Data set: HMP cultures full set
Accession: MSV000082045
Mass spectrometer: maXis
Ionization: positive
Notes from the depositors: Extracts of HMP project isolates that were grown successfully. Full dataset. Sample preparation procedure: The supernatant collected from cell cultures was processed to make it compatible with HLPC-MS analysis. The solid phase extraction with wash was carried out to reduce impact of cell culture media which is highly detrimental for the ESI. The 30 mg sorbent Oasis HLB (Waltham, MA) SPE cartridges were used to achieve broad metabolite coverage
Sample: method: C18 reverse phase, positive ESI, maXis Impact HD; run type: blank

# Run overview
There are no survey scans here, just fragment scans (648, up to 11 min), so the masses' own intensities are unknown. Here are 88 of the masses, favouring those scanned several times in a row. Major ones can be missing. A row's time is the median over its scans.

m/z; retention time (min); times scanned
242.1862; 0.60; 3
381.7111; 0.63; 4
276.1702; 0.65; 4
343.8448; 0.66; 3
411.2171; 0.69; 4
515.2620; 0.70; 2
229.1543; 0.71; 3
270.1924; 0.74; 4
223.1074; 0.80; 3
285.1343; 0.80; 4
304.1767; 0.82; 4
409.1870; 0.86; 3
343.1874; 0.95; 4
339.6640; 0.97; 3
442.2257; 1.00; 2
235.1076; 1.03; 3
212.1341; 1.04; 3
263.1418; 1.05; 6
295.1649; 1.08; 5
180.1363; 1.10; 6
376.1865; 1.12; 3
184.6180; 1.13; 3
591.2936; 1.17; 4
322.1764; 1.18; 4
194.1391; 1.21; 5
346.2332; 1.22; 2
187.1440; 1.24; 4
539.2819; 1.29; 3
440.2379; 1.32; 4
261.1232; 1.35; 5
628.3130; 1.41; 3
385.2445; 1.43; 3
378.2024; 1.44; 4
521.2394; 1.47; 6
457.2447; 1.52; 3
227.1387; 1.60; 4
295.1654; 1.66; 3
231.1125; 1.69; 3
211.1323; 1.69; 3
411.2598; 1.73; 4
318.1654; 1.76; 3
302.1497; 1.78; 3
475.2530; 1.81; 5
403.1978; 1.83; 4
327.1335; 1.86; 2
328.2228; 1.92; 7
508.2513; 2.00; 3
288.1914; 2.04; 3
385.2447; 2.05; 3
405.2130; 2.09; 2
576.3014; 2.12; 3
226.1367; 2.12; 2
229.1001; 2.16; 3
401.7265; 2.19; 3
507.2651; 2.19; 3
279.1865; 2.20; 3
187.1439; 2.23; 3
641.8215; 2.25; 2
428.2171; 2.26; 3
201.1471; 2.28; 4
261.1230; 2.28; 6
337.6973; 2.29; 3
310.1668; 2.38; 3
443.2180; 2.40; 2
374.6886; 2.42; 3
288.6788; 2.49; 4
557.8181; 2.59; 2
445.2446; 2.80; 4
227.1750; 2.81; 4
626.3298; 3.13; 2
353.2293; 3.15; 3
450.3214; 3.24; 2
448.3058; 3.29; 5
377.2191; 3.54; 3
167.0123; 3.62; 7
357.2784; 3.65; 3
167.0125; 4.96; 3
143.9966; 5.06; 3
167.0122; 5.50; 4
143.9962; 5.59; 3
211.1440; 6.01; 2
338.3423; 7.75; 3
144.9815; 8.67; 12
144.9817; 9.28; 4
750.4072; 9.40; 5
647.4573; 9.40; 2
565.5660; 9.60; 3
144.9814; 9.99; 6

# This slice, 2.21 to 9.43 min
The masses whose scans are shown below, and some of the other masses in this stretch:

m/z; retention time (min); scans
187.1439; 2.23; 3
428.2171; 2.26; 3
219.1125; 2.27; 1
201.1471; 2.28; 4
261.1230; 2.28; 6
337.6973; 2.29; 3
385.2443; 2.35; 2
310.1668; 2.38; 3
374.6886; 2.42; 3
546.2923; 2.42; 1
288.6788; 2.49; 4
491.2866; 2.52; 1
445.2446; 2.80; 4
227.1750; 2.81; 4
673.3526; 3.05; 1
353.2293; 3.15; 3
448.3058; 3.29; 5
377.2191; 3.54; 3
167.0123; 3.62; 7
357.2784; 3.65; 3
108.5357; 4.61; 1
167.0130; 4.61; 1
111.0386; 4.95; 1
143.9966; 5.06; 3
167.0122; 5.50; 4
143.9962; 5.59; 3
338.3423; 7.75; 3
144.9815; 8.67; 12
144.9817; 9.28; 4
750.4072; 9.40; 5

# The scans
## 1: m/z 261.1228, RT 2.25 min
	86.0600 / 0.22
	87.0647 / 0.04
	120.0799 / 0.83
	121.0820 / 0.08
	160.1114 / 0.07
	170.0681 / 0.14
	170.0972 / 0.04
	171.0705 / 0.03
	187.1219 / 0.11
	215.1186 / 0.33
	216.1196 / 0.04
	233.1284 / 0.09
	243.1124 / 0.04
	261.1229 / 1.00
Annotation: Ion formula C14H17N2O3+; adduct and structure open.
Peaks: m/z 86.0600 C4H8NO+; m/z 120.0799 C8H10N+; m/z 160.1114 C11H14N+; m/z 170.0681 C7H10N2O3+•; m/z 170.0972 C12H12N+ loss of C2H5NO3; m/z 187.1219 C12H15N2+ loss of C2H2O3; m/z 215.1186 C13H15N2O+ loss of CH2O2; m/z 233.1284 C13H17N2O2+ loss of CO; m/z 243.1124 C14H15N2O2+ loss of H2O; m/z 261.1229 precursor

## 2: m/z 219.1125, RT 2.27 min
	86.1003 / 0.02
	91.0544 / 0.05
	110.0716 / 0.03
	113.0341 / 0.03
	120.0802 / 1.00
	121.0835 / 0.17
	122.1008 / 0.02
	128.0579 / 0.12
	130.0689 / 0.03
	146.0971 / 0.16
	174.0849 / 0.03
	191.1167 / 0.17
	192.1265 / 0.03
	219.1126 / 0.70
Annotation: Likely formula C12H14N2O2 ([M+H]+, ion C12H15N2O2+). Class: Carboxylic acids and derivatives.
Candidates for C12H14N2O2 [M+H]+, with the chance of each: Cyclo(L-Phe-Ala), CC1NC(=O)C(Cc2ccccc2)NC1=O (45%); none of these (55%)
Peaks: m/z 91.0544 C7H7+; m/z 120.0802 C8H10N+ loss of C4H5NO2; m/z 146.0971 C10H12N+ loss of C2H3NO2; m/z 191.1167 C11H15N2O+ loss of CO; m/z 219.1126 precursor

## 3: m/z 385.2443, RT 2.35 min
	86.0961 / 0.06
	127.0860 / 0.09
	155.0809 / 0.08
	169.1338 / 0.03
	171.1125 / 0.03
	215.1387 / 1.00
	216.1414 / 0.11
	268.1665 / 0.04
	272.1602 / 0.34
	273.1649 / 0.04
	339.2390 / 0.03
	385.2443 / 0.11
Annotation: Likely formula C18H32N4O5 ([M+H]+, ion C18H33N4O5+).
Candidates for C18H32N4O5 [M+H]+, with the chance of each: CCC(C)C(N)C(=O)NCC(=O)N1CCCC1C(=O)NC(C(=O)O)C(C)C (in silico) (11%); CC(C)CC(N)C(=O)NCC(=O)N1CCCC1C(=O)NC(C(=O)O)C(C)C (in silico) (11%); none of these (78%)
Peaks: m/z 86.0961 C5H12N+; m/z 127.0860 C6H11N2O+; m/z 155.0809 C7H11N2O2+; m/z 215.1387 C10H19N2O3+; m/z 272.1602 C12H22N3O4+; m/z 385.2443 precursor

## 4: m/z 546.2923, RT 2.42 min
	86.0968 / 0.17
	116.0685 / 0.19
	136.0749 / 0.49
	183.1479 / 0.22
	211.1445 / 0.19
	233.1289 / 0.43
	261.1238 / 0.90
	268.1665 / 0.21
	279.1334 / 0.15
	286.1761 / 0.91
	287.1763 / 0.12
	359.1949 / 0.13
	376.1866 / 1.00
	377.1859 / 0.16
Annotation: Likely formula C27H39N5O7 ([M+H]+, ion C27H40N5O7+). Class: Polypeptides.
Peaks: m/z 86.0968 C5H12N+; m/z 136.0749 C8H10NO+; m/z 183.1479 C10H19N2O+; m/z 211.1445 C11H19N2O2+; m/z 233.1289 C13H17N2O2+; m/z 261.1238 C14H17N2O3+; m/z 279.1334 C14H19N2O4+; m/z 286.1761 C13H24N3O4+; m/z 287.1763 C17H23N2O2+; m/z 359.1949 C20H27N2O4+; m/z 376.1866 C19H26N3O5+

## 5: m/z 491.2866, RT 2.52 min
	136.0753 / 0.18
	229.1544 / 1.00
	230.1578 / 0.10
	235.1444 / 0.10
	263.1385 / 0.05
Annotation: Ion formula C25H39N4O6+; adduct and structure open. Class: Carboxylic acids and derivatives.
Peaks: m/z 136.0753 C8H10NO+; m/z 229.1544 C11H21N2O3+; m/z 235.1444 C13H19N2O2+; m/z 263.1385 C14H19N2O3+

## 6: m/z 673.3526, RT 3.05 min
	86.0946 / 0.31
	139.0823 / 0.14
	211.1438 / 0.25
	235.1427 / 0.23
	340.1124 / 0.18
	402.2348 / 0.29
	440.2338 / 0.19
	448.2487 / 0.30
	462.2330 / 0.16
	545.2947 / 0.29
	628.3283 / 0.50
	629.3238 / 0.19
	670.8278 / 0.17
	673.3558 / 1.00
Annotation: Likely formula C31H50N6O9 ([M+Na]+, ion C31H50N6NaO9+). Another ion of the same compound would help confirm this.
Peaks: m/z 628.3283 C30H47N5NaO8+ loss of CH3NO; m/z 673.3558 precursor

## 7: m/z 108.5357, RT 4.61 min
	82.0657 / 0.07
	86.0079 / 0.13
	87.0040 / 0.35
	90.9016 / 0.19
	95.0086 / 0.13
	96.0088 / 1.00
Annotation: Unassigned.

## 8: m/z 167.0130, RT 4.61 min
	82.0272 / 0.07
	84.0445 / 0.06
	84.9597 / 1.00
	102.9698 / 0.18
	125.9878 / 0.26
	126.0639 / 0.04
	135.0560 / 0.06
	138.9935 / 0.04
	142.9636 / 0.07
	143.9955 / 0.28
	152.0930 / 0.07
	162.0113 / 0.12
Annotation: Likely inorganic or metal-containing ion.

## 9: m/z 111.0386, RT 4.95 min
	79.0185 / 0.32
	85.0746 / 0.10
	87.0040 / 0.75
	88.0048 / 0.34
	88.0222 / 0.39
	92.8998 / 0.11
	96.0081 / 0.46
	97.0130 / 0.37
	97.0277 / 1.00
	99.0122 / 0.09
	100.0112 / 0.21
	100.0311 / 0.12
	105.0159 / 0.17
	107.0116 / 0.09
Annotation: Not annotated.

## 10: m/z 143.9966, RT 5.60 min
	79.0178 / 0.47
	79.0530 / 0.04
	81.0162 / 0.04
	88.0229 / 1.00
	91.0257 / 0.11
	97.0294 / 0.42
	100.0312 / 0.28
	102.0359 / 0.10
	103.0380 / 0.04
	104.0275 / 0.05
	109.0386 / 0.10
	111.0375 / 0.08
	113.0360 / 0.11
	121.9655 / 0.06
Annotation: Small ions: 97.0294 C5H5O2+, 79.0178 C5H3O+.

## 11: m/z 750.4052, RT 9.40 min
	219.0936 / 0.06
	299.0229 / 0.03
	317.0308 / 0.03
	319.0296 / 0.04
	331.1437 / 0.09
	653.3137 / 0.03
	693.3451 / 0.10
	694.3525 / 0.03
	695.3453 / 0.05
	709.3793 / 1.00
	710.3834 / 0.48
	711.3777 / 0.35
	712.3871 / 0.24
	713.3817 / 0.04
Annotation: Tentative formulas, best first: C39H60NO13+ 0.24.

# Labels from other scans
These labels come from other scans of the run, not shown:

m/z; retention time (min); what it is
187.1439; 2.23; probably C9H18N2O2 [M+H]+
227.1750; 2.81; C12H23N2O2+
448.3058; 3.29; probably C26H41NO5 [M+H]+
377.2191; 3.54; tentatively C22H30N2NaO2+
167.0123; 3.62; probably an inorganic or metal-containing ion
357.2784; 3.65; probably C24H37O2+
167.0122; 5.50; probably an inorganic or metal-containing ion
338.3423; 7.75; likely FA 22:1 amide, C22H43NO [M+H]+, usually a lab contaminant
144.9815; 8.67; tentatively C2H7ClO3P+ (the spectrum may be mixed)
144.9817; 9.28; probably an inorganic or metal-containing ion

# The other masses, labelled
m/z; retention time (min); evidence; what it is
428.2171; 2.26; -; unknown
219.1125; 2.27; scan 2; probably C12H14N2O2 [M+H]+
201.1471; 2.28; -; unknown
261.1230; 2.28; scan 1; C14H17N2O3+
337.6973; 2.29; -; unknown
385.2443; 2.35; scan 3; probably C18H32N4O5 [M+H]+
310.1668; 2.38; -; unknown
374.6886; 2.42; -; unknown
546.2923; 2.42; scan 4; probably C27H39N5O7 [M+H]+
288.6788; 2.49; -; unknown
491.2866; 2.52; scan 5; C25H39N4O6+
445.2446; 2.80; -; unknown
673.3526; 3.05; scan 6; probably C31H50N6O9 [M+Na]+
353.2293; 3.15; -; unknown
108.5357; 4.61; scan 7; unknown
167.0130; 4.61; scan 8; probably an inorganic or metal-containing ion
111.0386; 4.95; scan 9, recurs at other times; unknown (perhaps background, or a peak's tail)
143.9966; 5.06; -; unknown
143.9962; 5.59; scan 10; unknown
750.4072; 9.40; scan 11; unknown